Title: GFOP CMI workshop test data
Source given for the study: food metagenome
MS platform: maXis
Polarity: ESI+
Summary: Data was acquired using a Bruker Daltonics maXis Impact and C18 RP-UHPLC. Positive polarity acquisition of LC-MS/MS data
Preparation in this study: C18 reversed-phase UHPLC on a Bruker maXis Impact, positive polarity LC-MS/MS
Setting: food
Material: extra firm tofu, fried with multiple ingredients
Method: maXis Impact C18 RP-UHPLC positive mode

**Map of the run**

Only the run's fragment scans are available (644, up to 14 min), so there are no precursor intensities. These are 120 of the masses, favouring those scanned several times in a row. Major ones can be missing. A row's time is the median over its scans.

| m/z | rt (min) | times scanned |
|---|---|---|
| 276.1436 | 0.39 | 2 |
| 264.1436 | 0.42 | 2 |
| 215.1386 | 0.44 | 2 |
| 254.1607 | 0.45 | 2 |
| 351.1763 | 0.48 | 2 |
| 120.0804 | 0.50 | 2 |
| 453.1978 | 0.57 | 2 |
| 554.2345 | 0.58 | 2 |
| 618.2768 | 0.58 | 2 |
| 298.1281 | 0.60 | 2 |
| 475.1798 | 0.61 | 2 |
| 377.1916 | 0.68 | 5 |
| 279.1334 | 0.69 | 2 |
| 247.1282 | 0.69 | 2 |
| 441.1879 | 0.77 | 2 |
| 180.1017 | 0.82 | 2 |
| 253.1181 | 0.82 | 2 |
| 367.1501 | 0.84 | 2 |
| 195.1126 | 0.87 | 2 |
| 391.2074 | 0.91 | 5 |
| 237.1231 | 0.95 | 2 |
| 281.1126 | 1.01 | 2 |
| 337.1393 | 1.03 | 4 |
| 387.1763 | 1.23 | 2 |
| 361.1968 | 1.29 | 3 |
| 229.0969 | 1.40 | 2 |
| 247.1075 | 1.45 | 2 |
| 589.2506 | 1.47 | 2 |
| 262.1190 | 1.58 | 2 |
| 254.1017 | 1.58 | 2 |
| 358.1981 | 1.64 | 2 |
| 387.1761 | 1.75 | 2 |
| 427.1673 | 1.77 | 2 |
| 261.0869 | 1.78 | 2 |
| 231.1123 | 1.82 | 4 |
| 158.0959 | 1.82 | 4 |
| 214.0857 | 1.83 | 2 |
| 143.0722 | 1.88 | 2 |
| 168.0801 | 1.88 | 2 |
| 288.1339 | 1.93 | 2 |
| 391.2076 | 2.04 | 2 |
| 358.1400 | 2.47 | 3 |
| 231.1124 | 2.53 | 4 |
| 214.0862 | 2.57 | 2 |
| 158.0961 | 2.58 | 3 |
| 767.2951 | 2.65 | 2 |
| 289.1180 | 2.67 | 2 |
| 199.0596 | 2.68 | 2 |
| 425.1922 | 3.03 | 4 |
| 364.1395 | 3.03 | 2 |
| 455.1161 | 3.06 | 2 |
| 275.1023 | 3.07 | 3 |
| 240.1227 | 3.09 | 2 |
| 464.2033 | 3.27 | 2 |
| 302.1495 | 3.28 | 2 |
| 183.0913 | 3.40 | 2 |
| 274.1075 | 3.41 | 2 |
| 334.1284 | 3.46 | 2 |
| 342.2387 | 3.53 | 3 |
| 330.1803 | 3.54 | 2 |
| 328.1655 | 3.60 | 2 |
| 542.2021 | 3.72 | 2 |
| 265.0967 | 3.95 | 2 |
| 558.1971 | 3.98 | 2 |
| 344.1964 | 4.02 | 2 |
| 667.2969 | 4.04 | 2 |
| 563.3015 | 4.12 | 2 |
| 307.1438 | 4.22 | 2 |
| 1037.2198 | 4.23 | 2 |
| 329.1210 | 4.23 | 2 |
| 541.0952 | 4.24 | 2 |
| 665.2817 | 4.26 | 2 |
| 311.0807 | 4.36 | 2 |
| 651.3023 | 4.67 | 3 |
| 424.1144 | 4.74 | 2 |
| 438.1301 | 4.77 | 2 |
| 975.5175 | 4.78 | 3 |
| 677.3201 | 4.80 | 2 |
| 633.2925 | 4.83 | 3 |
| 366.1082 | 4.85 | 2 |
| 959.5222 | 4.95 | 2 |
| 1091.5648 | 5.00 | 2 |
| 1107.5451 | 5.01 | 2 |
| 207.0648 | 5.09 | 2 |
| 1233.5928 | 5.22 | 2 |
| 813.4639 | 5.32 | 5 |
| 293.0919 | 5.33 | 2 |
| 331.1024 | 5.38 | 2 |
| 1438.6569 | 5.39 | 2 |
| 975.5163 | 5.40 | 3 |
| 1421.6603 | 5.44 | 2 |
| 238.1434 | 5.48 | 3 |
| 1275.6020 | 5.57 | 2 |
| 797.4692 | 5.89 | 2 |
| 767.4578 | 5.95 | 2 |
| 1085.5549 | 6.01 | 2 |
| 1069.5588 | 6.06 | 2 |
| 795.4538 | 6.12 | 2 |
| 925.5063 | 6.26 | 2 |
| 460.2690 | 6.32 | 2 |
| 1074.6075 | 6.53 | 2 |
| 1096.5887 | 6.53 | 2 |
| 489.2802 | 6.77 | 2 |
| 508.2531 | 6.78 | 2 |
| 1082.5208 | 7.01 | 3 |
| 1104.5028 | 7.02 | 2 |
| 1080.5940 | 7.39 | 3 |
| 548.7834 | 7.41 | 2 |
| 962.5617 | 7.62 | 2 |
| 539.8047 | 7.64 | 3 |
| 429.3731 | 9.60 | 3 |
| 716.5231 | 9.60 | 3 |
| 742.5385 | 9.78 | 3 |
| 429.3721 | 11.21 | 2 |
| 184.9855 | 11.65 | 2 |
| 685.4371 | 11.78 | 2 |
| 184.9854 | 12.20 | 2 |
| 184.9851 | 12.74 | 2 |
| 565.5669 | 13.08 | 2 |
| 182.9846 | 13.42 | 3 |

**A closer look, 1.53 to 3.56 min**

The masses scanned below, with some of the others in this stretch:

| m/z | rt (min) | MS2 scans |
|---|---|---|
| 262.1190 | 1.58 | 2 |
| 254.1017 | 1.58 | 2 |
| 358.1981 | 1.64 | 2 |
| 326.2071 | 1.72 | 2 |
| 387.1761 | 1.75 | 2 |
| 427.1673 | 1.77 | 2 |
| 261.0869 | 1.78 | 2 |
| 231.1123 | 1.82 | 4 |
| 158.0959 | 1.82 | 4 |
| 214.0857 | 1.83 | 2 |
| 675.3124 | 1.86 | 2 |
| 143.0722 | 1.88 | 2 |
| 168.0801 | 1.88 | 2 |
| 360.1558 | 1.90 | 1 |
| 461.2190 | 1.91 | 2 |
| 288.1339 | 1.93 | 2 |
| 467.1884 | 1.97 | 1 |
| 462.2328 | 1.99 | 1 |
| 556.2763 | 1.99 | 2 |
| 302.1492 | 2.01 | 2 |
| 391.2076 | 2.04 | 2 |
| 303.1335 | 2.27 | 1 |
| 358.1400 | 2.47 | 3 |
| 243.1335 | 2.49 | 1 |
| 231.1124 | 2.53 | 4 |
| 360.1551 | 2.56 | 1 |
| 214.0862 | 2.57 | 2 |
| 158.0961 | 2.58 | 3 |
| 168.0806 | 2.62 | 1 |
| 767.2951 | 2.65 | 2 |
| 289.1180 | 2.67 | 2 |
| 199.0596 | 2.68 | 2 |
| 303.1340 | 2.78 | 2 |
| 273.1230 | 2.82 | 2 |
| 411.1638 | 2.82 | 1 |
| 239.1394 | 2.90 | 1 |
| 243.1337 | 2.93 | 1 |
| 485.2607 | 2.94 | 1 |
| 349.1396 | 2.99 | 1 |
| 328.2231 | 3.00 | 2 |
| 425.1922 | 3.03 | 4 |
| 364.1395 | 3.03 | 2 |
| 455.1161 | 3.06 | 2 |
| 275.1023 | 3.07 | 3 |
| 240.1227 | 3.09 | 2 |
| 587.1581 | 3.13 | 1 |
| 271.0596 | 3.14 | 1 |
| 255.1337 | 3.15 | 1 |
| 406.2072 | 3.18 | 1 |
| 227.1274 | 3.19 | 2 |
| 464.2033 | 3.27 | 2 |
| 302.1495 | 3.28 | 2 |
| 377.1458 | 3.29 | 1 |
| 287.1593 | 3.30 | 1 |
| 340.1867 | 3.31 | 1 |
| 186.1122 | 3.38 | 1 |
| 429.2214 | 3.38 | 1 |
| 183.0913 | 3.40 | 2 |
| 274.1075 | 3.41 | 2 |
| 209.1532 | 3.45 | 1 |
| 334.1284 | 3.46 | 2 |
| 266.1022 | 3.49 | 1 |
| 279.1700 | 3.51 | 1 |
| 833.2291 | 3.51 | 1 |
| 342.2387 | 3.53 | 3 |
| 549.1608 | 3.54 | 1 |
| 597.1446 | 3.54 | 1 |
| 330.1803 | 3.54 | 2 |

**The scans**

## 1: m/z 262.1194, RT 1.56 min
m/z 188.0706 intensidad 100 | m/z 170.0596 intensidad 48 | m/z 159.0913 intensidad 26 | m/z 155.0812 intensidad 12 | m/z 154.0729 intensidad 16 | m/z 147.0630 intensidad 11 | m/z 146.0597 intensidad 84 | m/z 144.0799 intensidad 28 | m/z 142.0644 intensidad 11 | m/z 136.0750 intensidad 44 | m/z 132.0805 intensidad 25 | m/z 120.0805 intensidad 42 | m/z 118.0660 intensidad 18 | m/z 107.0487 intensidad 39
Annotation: Likely Glycyl-tryptophan, NCC(=O)NC(Cc1c[nH]c2ccccc12)C(=O)O or a close isomer (C13H15N3O3, [M+H]+). (p = 0.72).
Peak formulas, by exact mass: 188.0706: C11H10NO2+ (loss of C2H6N2O) | 170.0596: C11H8NO+ (loss of C2H8N2O2) | 159.0913: C10H11N2+ | 155.0812: C7H11N2O2+ | 154.0729: C7H10N2O2+• | 146.0597: C9H8NO+ | 144.0799: C10H10N+ | 142.0644: C10H8N+ | 136.0750: C8H10NO+ | 132.0805: C9H10N+ | 120.0805: C8H10N+ | 107.0487: C7H7O+

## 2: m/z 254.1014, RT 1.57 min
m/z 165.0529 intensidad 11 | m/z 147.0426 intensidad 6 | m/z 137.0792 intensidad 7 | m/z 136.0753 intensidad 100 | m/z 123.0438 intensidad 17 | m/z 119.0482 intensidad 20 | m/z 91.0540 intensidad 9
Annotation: [M+H]+ of C12H15NO5; best candidate, uncertain: N-Lactoyl-tyrosine (N-Lac-Tyr), CC(O)C(=O)NC(Cc1ccc(O)cc1)C(=O)O. (p = 0.67).
Peak formulas, by exact mass: 136.0753: C8H10NO+ | 123.0438: C7H7O2+ | 119.0482: C8H7O+ | 91.0540: C7H7+
Candidates for C12H15NO5 [M+H]+, with the chance of each: N-Lactoyl-tyrosine (N-Lac-Tyr), CC(O)C(=O)NC(Cc1ccc(O)cc1)C(=O)O: 0.67 | other: 0.33

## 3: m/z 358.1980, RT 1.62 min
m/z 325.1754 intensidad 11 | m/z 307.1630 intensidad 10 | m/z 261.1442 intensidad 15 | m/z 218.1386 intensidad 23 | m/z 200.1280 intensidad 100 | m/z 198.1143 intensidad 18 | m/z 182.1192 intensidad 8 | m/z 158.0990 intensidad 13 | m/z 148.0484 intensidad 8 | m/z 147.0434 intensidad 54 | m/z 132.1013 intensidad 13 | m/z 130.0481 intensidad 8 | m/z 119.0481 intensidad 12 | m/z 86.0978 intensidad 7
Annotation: Low-mass fragments fit 132.1013 C6H14NO2+.

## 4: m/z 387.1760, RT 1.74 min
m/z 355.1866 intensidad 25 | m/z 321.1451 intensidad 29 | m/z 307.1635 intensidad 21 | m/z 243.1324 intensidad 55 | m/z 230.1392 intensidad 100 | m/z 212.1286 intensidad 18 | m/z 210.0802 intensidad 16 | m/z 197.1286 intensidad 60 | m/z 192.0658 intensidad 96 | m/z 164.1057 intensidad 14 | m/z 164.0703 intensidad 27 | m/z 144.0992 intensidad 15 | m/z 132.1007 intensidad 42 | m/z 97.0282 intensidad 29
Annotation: Low-mass fragments fit 97.0282 C5H5O2+.

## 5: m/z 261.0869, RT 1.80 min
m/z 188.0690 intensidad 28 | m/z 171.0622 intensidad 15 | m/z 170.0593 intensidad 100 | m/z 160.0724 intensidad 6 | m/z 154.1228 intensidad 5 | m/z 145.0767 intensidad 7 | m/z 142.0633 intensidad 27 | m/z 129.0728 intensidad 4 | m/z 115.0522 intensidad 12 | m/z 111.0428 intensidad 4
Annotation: Ranked ion formulas (unconfirmed): C13H13N2O4+, score 0.38.

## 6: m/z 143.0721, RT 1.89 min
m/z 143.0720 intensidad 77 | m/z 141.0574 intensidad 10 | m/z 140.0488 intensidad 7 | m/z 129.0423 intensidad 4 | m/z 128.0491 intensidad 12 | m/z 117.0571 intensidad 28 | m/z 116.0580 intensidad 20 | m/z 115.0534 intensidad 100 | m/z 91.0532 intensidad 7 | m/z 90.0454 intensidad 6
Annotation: Low-mass fragments fit 128.0491 C9H6N+, 115.0534 C9H7+.

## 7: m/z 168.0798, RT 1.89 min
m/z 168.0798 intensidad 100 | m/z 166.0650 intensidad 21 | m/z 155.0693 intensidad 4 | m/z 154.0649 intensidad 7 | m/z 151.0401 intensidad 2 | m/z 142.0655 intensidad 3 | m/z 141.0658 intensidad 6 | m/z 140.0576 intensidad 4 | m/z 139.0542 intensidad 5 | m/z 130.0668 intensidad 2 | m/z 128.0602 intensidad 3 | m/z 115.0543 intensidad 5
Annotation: The ion is C12H10N+. Possibly formed in the source.

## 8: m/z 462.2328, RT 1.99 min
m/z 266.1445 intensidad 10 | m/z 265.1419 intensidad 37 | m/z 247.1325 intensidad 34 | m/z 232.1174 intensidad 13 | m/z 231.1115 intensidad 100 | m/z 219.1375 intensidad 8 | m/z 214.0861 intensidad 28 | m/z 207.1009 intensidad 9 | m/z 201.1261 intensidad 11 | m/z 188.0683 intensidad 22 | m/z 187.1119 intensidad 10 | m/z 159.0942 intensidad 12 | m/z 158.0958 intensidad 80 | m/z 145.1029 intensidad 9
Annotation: Low-mass fragments fit 158.0958 C11H12N+.

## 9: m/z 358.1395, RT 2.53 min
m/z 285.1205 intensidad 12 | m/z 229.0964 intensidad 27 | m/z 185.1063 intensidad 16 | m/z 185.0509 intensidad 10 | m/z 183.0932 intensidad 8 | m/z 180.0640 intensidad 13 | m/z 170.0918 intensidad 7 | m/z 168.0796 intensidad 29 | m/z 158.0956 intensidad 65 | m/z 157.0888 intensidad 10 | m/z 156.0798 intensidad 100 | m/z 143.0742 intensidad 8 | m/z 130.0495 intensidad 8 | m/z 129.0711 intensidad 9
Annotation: Mass differences fit C5H7NO3 to 229.0964. Low-mass fragments fit 170.0918 C7H12N3O2+, 158.0956 C11H12N+, 156.0798 C11H10N+, 130.0495 C5H8NO3+.

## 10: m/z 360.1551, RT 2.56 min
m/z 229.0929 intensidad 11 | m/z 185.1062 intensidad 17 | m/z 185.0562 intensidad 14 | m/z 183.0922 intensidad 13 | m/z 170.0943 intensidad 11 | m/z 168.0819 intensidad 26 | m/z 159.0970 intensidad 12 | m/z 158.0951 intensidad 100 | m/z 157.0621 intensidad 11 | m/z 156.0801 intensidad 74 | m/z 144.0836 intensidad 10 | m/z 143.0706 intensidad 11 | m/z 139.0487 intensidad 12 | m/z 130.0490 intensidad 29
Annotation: Low-mass fragments fit 156.0801 C11H10N+, 143.0706 C7H11O3+, 130.0490 C5H8NO3+.

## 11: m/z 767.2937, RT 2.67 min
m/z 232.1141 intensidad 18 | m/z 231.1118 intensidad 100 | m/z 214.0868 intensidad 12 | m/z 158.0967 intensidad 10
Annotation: Ion formula probably C40H49Cl2N4O7+. (p = 0.65).
Peak formulas, by exact mass: 231.1118: C13H15N2O2+ | 214.0868: C7H18Cl2N3+ | 158.0967: C11H12N+

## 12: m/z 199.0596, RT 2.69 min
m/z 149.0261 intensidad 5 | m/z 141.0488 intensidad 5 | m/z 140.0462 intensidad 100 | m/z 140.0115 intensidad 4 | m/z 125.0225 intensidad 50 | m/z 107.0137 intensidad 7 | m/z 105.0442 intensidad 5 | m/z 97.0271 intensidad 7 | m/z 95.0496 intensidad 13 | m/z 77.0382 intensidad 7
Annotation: [M+H]+ of C9H10O5, probably Syringic acid, COc1cc(C(=O)O)cc(OC)c1O. (p = 0.73).
Peak formulas, by exact mass: 140.0462: C7H8O3+• | 125.0225: C6H5O3+ (loss of C3H6O2) | 95.0496: C6H7O+ | 77.0382: C6H5+ phenyl
Candidates for C9H10O5 [M+H]+, with the chance of each: Syringic acid, COc1cc(C(=O)O)cc(OC)c1O: 0.73 | other: 0.27

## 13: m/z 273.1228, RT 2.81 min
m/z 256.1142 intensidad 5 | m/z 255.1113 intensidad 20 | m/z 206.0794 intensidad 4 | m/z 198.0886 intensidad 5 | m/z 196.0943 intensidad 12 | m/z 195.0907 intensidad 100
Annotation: [M+H]+ of C15H16N2O3; best candidate, uncertain: 4-(9H-Pyrido[3,4-b]indol-1-yl)-1,2,4-butanetriol, OCC(O)CC(O)c1nccc2c1[nH]c1ccccc12. (p = 0.55). Class: Harmala alkaloids.
Peak formulas, by exact mass: 255.1113: C15H15N2O2+ (loss of H2O) | 195.0907: C13H11N2+ (loss of C2H6O3)
Candidates for C15H16N2O3 [M+H]+, with the chance of each: 4-(9H-Pyrido[3,4-b]indol-1-yl)-1,2,4-butanetriol, OCC(O)CC(O)c1nccc2c1[nH]c1ccccc12: 0.55 | Cc1cnc(C(O)C(O)CO)c2[nH]c3ccccc3c12 (in silico): 0.03 | other: 0.42

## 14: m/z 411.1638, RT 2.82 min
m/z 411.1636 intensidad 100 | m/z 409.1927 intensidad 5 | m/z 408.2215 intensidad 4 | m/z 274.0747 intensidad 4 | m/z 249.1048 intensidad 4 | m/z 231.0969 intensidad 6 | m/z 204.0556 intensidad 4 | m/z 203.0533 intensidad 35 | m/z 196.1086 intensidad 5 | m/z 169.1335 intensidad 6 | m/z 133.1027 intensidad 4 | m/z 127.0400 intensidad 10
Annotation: Ion formula probably C18H28NaO9+. This scan alone may not settle the call.

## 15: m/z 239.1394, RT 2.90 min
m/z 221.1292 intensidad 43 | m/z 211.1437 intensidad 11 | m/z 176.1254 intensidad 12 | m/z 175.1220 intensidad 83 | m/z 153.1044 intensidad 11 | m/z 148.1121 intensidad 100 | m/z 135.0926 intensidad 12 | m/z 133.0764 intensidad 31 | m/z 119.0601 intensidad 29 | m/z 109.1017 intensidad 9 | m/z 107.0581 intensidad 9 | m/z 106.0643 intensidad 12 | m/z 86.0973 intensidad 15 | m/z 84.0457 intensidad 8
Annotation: Likely formula C12H18N2O3 ([M+H]+, ion C12H19N2O3+). (p = 0.78).
Peak formulas, by exact mass: 211.1437: C11H19N2O2+ (loss of CO) | 175.1220: C11H15N2+ (loss of CH2O2 + H2O) | 148.1121: C10H14N+ (loss of C2H5NO3) | 133.0764: C8H9N2+ | 119.0601: C7H7N2+ | 109.1017: C8H13+ | 106.0643: C7H8N+

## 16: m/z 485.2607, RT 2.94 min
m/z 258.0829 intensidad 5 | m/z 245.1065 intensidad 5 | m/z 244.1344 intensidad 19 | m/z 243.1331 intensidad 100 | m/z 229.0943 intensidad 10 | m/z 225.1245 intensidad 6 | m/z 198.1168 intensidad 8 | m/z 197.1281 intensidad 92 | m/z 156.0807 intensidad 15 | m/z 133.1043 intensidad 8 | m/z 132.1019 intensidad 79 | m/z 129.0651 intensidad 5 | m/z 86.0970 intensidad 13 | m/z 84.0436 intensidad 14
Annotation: Ion formula probably C22H37N4O8+. (p = 0.90).
Peak formulas, by exact mass: 245.1065: C17H13N2+ | 243.1331: C11H19N2O4+ | 229.0943: C10H15NO5+• | 197.1281: C10H17N2O2+ | 156.0807: C11H10N+ | 132.1019: C6H14NO2+ | 129.0651: C5H9N2O2+ | 86.0970: C5H12N+ | 84.0436: C4H6NO+

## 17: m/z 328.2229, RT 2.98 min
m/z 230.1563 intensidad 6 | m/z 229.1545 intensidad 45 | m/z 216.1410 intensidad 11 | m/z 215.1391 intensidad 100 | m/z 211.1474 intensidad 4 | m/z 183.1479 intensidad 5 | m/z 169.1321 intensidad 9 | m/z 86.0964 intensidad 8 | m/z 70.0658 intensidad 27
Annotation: Likely formula C16H29N3O4 ([M+H]+, ion C16H30N3O4+). (p = 1.00).
Peak formulas, by exact mass: 229.1545: C11H21N2O3+ (loss of C5H9NO) | 215.1391: C10H19N2O3+ | 183.1479: C10H19N2O+ | 86.0964: C5H12N+ | 70.0658: C4H8N+
Candidates for C16H29N3O4 [M+H]+, with the chance of each: Ile-Pro-Val, CCC(C)C(N)C(=O)N1CCCC1C(=O)NC(C(=O)O)C(C)C: 0.29 | Leu-Pro-Val, CC(C)CC(N)C(=O)N1CCCC1C(=O)NC(C(=O)O)C(C)C: 0.10 | CCC(C)C(NC(=O)C1CCCN1C(=O)C(N)C(C)C)C(=O)O: 0.03 | other: 0.58

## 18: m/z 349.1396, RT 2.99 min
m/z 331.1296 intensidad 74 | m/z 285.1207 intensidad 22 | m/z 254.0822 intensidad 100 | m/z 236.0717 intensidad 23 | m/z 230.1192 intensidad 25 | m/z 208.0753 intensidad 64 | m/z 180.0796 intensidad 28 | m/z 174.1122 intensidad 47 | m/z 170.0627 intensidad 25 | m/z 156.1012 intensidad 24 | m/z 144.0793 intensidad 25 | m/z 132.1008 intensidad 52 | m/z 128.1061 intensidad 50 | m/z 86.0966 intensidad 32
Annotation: Likely formula C17H20N2O6 ([M+H]+, ion C17H21N2O6+). (p = 0.71).
Peak formulas, by exact mass: 285.1207: C13H19NO6+• | 208.0753: C14H10NO+ | 180.0796: C13H10N+ | 174.1122: C8H16NO3+ | 156.1012: C8H14NO2+ | 132.1008: C6H14NO2+ | 128.1061: C7H14NO+ | 86.0966: C5H12N+

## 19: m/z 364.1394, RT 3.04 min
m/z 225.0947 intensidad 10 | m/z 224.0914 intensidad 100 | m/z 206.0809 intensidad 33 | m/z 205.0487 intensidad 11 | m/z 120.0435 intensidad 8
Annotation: Ion formula probably C18H22NO7+. (p = 0.73).
Peak formulas, by exact mass: 224.0914: C11H14NO4+ | 206.0809: C11H12NO3+ | 205.0487: C11H9O4+ | 120.0435: C7H6NO+

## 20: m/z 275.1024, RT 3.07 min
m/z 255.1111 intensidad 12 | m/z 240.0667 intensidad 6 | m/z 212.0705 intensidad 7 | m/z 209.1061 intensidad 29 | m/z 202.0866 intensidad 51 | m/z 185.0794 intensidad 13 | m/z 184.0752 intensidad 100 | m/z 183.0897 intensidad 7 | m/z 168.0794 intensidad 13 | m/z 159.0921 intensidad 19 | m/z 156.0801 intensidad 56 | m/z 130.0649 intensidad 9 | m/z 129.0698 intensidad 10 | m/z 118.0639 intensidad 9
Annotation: Ranked ion formulas (unconfirmed): C14H15N2O4+, score 0.97. The first would be C14H14N2O4 as [M+H]+. Under C14H15N2O4+: assigned product ions: 212.0705 C13H10NO2+, 202.0866 C12H12NO2+, 184.0752 C12H10NO+, 168.0794 C12H10N+, 159.0921 C10H11N2+, 156.0801 C11H10N+, 130.0649 C9H8N+, 129.0698 C10H9+, 118.0639 C8H8N+.

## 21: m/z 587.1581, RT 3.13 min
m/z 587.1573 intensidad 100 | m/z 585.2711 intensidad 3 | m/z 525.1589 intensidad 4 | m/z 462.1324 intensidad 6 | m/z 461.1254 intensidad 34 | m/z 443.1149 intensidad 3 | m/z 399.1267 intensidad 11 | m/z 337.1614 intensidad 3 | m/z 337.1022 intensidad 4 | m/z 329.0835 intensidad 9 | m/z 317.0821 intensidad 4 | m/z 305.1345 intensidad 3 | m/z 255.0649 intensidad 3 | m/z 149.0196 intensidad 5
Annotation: [M+Na]+ of C23H32O16; a weak lead is Cc1occc(=O)c1OC1OC(COC(=O)CC(C)(O)CC(=O)O)C(O)C(O)C1OC1OCC(O)(CO)C1O or something close to it. (p = 0.63).
Peak formulas, by exact mass: 587.1573: precursor | 462.1324: C17H27NaO13+• | 461.1254: C17H26NaO13+ | 443.1149: C17H24NaO12+ | 337.1614: C16H26NaO6+ | 329.0835: C12H18NaO9+ | 305.1345: C15H22NaO5+ | 255.0649: C15H11O4+ | 149.0196: C6H6NaO3+

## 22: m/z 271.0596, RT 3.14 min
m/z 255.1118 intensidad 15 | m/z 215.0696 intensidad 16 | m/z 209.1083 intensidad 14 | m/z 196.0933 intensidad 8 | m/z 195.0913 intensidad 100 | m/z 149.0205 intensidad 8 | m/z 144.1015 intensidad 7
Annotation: Ion formula probably C15H11O5+. Another ion of the same compound would help confirm this. Some main peaks are unassigned, so the spectrum may be mixed.

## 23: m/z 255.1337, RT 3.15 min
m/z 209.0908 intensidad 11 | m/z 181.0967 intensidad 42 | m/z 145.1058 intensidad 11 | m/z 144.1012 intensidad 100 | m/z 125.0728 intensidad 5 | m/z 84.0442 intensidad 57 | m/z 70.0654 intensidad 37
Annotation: Likely CCOC(=O)C1CCCN1C(=O)C1CCC(=O)N1 or a close isomer (C12H18N2O4, [M+H]+). (p = 0.71). Class: Carboxylic acids and derivatives.
Peak formulas, by exact mass: 209.0908: C10H13N2O3+ (loss of C2H6O) | 181.0967: C9H13N2O2+ (loss of C3H6O2) | 144.1012: C7H14NO2+ | 84.0442: C4H6NO+ | 70.0654: C4H8N+

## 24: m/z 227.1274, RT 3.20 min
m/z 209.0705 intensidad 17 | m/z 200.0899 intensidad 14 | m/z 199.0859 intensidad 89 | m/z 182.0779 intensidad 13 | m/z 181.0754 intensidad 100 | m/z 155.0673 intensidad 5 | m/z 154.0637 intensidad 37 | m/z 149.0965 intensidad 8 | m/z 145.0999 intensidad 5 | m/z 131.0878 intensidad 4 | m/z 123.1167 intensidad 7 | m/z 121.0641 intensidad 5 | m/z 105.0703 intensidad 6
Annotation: The ion is C12H19O4+. This scan alone may not settle the call. Some main peaks are unassigned, so the spectrum may be mixed.

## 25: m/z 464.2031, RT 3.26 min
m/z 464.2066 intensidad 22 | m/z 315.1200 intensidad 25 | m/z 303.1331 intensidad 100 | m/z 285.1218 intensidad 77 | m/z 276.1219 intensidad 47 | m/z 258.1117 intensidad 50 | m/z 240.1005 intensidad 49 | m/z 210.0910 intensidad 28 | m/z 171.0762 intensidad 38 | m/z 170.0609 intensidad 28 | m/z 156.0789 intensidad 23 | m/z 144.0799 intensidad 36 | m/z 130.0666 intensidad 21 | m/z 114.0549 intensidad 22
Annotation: Likely formula C22H29N3O8 ([M+H]+, ion C22H30N3O8+). (p = 0.90).
Peak formulas, by exact mass: 315.1200: C16H17N3O4+• | 303.1331: C16H19N2O4+ | 285.1218: C16H17N2O3+ | 276.1219: C15H18NO4+ | 258.1117: C15H16NO3+ | 240.1005: C15H14NO2+ | 210.0910: C14H12NO+ | 171.0762: C7H11N2O3+ | 144.0799: C10H10N+ | 114.0549: C5H8NO2+
Candidates for C22H29N3O8 [M+H]+, with the chance of each: O=C(CNC(Cc1c[nH]c2ccccc12)C(=O)N1CCCC1C(=O)O)C(O)C(O)C(O)CO (in silico): 0.08 | NC(Cc1cn(C2OC(CO)C(O)C(O)C2O)c2ccccc12)C(=O)N1CCCC1C(=O)O (in silico): 0.03 | other: 0.89

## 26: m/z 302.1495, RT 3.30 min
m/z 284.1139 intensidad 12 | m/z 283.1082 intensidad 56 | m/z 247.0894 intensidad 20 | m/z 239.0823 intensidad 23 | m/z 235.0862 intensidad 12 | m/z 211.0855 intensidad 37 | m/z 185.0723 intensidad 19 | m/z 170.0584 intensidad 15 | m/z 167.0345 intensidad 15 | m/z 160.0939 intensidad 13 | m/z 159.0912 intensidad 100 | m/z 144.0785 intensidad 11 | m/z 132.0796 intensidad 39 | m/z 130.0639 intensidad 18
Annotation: Likely trp-pro, NC(Cc1c[nH]c2ccccc12)C(=O)N1CCCC1C(=O)O or a close isomer (C16H19N3O3, [M+H]+). This scan alone may not settle the call. (p = 0.79).
Peak formulas, by exact mass: 235.0862: C15H11N2O+ | 211.0855: C13H11N2O+ (loss of C3H9NO2) | 159.0912: C10H11N2+ | 132.0796: C9H10N+ | 130.0639: C9H8N+

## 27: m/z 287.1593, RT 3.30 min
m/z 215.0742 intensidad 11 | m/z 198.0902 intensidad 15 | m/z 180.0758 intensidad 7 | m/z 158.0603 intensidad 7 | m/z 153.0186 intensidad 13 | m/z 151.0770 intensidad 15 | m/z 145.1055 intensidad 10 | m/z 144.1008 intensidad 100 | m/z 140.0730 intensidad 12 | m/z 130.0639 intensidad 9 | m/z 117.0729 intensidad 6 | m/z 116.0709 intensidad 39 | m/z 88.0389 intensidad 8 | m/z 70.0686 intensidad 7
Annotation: Low-mass fragments fit 116.0709 C5H10NO2+, 88.0389 C3H6NO2+.

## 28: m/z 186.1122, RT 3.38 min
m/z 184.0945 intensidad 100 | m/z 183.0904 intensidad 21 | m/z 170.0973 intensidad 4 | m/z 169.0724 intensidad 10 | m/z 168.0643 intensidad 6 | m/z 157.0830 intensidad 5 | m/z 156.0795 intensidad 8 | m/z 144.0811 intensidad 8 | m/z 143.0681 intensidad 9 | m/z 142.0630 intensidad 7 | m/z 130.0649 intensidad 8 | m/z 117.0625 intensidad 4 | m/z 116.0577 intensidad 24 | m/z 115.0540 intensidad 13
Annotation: The ion is C9H16NO3+. Another ion of the same compound would help confirm this. Some main peaks are unassigned, so the spectrum may be mixed.

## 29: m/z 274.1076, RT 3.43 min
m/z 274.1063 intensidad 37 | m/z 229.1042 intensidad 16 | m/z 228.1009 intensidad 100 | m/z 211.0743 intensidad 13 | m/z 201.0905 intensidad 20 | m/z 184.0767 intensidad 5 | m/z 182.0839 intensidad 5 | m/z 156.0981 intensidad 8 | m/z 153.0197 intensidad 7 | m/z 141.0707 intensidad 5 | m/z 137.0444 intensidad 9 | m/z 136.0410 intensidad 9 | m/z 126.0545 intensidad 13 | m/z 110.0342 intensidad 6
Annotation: Ranked ion formulas (unconfirmed): C15H16NO4+, score 0.88. The first would be C15H15NO4 as [M+H]+. Under C15H16NO4+: peaks explained: 228.1009 C14H14NO2+, 211.0743 C14H11O2+, 201.0905 C13H13O2+, 126.0545 C6H8NO2+. Mass differences fit CH2O2 to 228.1009.

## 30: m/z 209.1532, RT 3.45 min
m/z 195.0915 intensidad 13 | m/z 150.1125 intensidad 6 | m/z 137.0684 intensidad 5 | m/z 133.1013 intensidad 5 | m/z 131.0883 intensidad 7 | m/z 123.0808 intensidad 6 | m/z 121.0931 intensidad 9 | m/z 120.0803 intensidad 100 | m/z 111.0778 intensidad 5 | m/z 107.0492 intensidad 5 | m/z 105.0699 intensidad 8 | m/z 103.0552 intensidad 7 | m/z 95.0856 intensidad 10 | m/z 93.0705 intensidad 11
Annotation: Low-mass fragments fit 123.0808 C8H11O+, 105.0699 C8H9+, 95.0856 C7H11+.

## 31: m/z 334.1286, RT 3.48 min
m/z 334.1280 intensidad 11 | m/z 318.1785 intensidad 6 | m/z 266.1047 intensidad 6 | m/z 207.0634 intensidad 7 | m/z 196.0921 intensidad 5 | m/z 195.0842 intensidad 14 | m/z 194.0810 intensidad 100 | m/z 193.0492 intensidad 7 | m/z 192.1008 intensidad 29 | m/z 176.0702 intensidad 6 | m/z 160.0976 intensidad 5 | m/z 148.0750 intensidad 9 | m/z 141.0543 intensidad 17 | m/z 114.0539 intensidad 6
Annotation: Likely formula C17H19NO6 ([M+H]+, ion C17H20NO6+). (p = 0.88).
Peak formulas, by exact mass: 334.1280: precursor | 194.0810: C10H12NO3+ | 193.0492: C10H9O4+ | 192.1008: C11H14NO2+ | 176.0702: C10H10NO2+ | 148.0750: C9H10NO+ | 141.0543: C7H9O3+ | 114.0539: C5H8NO2+

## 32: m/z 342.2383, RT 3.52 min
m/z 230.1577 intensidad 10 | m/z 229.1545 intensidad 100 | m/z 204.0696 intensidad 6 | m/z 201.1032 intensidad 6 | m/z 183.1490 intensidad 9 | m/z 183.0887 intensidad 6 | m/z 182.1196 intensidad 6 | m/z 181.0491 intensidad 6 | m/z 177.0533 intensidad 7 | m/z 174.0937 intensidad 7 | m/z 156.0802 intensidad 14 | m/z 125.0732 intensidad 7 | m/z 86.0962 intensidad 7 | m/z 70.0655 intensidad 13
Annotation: [M+H]+ of C17H31N3O4; a weak lead is diprotin A, CCC(C)C(N)C(=O)N1CCCC1C(=O)NC(C(=O)O)C(C)CC or something close to it. (p = 0.69).
Peak formulas, by exact mass: 229.1545: C11H21N2O3+ | 183.1490: C10H19N2O+ | 181.0491: C9H9O4+ | 177.0533: C10H9O3+ | 156.0802: C11H10N+ | 86.0962: C5H12N+ | 70.0655: C4H8N+
Candidates for C17H31N3O4 [M+H]+, with the chance of each: diprotin A, CCC(C)C(N)C(=O)N1CCCC1C(=O)NC(C(=O)O)C(C)CC: 0.34 | Ile-Pro-Leu, CCC(C)C(N)C(=O)N1CCCC1C(=O)NC(CC(C)C)C(=O)O: 0.05 | CCC(C)C(N)C(=O)N1CCC(C(=O)NC(C(=O)O)C(C)C)CC1: 0.04 | Leu-Pro-Ile, CCC(C)C(NC(=O)C1CCCN1C(=O)C(N)CC(C)C)C(=O)O: 0.04 | CCC(C)C(N)C(=O)N1CCCC1C(=O)NC(C(=O)OC)C(C)C (in silico): 0.03 | other: 0.50

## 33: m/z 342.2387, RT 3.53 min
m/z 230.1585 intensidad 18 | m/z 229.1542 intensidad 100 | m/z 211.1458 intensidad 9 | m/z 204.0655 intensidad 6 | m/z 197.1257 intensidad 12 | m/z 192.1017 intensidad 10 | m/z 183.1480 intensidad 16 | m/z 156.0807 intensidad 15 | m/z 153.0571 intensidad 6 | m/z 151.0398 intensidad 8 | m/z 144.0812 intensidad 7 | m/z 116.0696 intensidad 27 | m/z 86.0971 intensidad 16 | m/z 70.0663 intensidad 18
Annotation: Likely diprotin A, CCC(C)C(N)C(=O)N1CCCC1C(=O)NC(C(=O)O)C(C)CC or a close isomer (C17H31N3O4, [M+H]+). (p = 0.74).
Peak formulas, by exact mass: 229.1542: C11H21N2O3+ | 183.1480: C10H19N2O+ | 156.0807: C11H10N+ | 144.0812: C10H10N+ | 116.0696: C5H10NO2+ | 86.0971: C5H12N+
Candidates for C17H31N3O4 [M+H]+, with the chance of each: diprotin A, CCC(C)C(N)C(=O)N1CCCC1C(=O)NC(C(=O)O)C(C)CC: 0.23 | Leu-Pro-Ile, CCC(C)C(NC(=O)C1CCCN1C(=O)C(N)CC(C)C)C(=O)O: 0.06 | Ile-Pro-Leu, CCC(C)C(N)C(=O)N1CCCC1C(=O)NC(CC(C)C)C(=O)O: 0.05 | Ile-Ile-Pro, CCC(C)C(N)C(=O)NC(C(=O)N1CCCC1C(=O)O)C(C)CC: 0.03 | other: 0.63

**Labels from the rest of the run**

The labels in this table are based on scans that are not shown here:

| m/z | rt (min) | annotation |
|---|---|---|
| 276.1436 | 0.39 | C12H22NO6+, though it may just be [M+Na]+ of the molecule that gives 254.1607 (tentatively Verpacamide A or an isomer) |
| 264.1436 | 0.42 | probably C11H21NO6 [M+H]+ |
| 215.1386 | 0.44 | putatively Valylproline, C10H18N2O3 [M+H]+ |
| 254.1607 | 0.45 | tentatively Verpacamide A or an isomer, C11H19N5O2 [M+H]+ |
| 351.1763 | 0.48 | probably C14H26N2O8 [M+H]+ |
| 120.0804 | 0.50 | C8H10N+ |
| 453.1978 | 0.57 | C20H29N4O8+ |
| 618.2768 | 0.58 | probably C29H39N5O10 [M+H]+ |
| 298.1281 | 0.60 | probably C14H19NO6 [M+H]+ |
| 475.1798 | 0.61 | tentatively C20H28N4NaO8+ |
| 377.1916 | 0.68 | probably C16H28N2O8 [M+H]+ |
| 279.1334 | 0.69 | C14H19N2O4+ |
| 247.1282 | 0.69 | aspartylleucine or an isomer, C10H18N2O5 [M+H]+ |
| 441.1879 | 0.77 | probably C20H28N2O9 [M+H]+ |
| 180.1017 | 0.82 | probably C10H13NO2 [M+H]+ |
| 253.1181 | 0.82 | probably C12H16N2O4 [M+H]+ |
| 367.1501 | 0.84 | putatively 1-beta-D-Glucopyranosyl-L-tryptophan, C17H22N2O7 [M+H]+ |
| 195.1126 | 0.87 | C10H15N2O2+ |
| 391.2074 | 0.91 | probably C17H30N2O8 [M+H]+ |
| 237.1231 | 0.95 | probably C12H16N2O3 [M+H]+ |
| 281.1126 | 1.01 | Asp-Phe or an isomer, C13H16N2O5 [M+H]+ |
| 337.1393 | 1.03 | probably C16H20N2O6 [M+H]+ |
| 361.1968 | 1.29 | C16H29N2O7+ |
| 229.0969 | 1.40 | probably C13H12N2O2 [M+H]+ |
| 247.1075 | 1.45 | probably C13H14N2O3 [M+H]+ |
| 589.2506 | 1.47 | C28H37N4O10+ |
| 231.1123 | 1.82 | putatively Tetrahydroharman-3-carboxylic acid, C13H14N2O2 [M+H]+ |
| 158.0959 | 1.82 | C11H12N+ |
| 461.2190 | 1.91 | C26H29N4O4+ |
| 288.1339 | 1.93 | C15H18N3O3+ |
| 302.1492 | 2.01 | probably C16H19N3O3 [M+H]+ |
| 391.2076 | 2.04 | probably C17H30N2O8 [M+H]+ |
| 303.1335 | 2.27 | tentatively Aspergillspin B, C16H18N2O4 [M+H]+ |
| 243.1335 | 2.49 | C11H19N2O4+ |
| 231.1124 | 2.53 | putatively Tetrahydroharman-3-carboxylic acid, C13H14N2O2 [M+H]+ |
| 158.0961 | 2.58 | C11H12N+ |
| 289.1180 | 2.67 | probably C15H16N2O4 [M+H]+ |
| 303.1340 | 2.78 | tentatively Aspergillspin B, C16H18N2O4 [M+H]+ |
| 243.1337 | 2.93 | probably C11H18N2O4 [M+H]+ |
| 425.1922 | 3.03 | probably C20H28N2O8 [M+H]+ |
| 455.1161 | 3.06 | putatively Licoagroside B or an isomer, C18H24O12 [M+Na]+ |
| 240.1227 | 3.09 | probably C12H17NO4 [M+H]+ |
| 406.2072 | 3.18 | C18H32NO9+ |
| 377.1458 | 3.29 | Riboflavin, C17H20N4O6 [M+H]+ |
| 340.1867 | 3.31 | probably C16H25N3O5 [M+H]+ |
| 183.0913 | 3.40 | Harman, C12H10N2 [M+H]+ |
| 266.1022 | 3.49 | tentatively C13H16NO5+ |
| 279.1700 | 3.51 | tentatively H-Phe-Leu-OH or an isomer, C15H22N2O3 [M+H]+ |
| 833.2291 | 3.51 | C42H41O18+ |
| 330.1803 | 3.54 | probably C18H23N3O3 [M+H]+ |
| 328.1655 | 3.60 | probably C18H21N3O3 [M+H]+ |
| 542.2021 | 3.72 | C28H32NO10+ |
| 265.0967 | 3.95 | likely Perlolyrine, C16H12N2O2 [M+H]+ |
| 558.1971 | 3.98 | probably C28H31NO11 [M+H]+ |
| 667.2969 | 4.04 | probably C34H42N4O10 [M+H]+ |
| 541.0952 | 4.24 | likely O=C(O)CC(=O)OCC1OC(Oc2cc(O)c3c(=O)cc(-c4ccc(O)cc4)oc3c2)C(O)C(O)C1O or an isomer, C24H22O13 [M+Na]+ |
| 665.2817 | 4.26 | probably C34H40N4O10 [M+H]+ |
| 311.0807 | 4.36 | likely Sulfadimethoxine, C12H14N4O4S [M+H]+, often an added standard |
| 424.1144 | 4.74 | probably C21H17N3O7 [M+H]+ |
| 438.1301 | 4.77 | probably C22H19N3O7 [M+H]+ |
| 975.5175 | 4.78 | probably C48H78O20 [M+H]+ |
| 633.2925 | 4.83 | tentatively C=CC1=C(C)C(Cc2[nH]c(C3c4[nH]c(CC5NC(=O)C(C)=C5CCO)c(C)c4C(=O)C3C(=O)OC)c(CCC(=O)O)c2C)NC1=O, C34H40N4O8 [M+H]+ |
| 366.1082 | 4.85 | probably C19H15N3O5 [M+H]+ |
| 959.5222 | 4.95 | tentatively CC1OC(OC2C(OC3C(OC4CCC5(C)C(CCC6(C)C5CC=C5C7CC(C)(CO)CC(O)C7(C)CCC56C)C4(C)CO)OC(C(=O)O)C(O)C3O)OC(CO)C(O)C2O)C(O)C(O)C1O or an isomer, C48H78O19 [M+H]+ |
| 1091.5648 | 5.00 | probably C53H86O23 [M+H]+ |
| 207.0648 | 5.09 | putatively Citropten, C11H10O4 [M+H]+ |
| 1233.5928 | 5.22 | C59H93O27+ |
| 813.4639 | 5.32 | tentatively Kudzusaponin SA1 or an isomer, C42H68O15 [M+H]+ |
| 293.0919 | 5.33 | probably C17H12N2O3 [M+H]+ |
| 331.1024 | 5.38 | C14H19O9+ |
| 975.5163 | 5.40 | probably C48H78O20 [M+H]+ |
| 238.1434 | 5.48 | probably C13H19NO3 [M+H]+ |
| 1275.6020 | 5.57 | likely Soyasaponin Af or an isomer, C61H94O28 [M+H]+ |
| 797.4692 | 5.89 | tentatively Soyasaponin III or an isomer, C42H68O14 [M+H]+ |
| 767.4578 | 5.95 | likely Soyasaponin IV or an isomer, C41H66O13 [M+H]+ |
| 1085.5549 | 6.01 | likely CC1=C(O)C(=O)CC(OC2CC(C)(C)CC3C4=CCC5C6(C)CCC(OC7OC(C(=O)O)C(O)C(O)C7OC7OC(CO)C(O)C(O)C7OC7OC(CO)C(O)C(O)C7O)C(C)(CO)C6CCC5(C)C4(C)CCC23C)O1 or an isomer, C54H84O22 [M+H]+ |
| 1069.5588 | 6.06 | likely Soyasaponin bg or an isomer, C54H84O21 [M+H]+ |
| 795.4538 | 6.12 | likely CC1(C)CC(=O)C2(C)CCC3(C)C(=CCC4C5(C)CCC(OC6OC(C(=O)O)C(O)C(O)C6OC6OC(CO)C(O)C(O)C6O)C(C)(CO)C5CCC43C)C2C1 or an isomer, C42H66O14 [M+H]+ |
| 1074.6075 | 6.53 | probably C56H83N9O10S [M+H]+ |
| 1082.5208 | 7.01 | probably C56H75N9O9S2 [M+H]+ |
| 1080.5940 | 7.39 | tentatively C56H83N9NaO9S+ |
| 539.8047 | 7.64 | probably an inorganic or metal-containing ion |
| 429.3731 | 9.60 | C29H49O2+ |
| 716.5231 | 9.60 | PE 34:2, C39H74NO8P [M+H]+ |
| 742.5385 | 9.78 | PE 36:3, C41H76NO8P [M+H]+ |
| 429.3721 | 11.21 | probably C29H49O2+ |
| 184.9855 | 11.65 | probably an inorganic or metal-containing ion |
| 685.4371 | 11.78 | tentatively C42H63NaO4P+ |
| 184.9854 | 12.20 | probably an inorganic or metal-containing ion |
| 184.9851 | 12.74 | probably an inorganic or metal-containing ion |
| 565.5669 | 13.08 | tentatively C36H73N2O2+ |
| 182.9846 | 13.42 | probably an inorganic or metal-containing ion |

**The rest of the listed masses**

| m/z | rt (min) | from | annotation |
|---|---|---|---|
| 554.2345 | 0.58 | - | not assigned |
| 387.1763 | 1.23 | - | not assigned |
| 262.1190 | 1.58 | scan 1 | likely Glycyl-tryptophan or an isomer, C13H15N3O3 [M+H]+ |
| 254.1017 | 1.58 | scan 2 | tentatively N-Lactoyl-tyrosine (N-Lac-Tyr), C12H15NO5 [M+H]+ |
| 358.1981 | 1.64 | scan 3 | not assigned |
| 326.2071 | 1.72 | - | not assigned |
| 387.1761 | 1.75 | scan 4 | not assigned |
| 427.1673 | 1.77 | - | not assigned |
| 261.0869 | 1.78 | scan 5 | not assigned |
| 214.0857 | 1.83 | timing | probably [M+H-NH3]+ of the molecule that gives 231.1123 (putatively Tetrahydroharman-3-carboxylic acid) |
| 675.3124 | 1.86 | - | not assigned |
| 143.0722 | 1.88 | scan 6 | not assigned |
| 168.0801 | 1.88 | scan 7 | probably C12H10N+ |
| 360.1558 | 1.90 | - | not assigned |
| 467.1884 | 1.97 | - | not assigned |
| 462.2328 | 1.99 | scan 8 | not assigned |
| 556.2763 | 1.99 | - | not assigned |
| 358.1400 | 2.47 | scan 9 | not assigned |
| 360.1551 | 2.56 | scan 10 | not assigned |
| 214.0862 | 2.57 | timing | probably [M+H-NH3]+ of the molecule that gives 231.1124 (putatively Tetrahydroharman-3-carboxylic acid) |
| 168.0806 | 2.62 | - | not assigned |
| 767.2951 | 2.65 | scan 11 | tentatively C40H49Cl2N4O7+ |
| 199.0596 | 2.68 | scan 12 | likely Syringic acid, C9H10O5 [M+H]+ |
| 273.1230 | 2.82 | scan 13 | tentatively 4-(9H-Pyrido[3,4-b]indol-1-yl)-1,2,4-butanetriol, C15H16N2O3 [M+H]+ |
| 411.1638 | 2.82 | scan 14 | tentatively C18H28NaO9+ |
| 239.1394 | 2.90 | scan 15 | probably C12H18N2O3 [M+H]+ |
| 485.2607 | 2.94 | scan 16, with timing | probably [2M+H]+ of the molecule that gives 243.1337 (C11H18N2O4) |
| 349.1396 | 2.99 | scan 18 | probably C17H20N2O6 [M+H]+ |
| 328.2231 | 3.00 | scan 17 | probably C16H29N3O4 [M+H]+ |
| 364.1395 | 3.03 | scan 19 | tentatively C18H22NO7+ |
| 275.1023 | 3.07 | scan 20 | not assigned |
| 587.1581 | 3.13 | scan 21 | tentatively Cc1occc(=O)c1OC1OC(COC(=O)CC(C)(O)CC(=O)O)C(O)C(O)C1OC1OCC(O)(CO)C1O or an isomer, C23H32O16 [M+Na]+ |
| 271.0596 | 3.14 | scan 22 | tentatively C15H11O5+ (the spectrum may be mixed) |
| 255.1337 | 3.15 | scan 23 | likely CCOC(=O)C1CCCN1C(=O)C1CCC(=O)N1 or an isomer, C12H18N2O4 [M+H]+ |
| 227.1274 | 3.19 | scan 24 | probably C12H19O4+ (the spectrum may be mixed) |
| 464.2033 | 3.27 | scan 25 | probably C22H29N3O8 [M+H]+ |
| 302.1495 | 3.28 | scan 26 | likely trp-pro or an isomer, C16H19N3O3 [M+H]+ |
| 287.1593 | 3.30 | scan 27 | not assigned |
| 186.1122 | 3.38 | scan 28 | probably C9H16NO3+ (the spectrum may be mixed) |
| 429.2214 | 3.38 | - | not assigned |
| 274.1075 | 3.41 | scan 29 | not assigned |
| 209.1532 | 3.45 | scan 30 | not assigned |
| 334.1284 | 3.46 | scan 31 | probably C17H19NO6 [M+H]+ |
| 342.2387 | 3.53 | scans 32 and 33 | likely diprotin A or an isomer, C17H31N3O4 [M+H]+ |
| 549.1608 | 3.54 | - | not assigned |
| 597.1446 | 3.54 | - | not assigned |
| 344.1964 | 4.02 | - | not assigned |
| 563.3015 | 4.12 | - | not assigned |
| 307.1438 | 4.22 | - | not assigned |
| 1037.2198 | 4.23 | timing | probably [2M+H]+ of the molecule that gives 541.0952 (C24H22O13) |
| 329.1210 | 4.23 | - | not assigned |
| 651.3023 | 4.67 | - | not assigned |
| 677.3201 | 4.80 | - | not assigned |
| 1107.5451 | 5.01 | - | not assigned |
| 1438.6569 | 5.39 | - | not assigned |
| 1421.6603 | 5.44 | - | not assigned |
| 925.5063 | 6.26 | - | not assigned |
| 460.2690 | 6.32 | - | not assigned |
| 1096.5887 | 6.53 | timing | probably [M+Na]+ of the molecule that gives 1074.6075 (C56H83N9O10S) |
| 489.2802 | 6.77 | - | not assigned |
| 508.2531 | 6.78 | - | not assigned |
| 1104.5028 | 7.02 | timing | probably [M+Na]+ of the molecule that gives 1082.5208 (C56H75N9O9S2) |
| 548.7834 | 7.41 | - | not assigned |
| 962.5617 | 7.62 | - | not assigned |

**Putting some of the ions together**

- At 1.82 min, 2 masses probably come from one molecule, putatively Tetrahydroharman-3-carboxylic acid (C13H14N2O2): 231.1123 [M+H]+ and 214.0857 [M+H-NH3]+.
- At 2.53 min, 2 masses probably come from one molecule, putatively Tetrahydroharman-3-carboxylic acid (C13H14N2O2): 231.1124 [M+H]+ and 214.0862 [M+H-NH3]+.
- At 2.93 min, 2 masses probably come from one molecule, C11H18N2O4: 243.1337 [M+H]+ and 485.2607 [2M+H]+.
- At 4.24 min, 2 masses probably come from one molecule, likely O=C(O)CC(=O)OCC1OC(Oc2cc(O)c3c(=O)cc(-c4ccc(O)cc4)oc3c2)C(O)C(O)C1O or an isomer (C24H22O13): 541.0952 [M+Na]+ and 1037.2198 [2M+H]+.
- At 6.53 min, 2 masses probably come from one molecule, C56H83N9O10S: 1074.6075 [M+H]+ and 1096.5887 [M+Na]+.
- At 7.01 min, 2 masses probably come from one molecule, C56H75N9O9S2: 1082.5208 [M+H]+ and 1104.5028 [M+Na]+.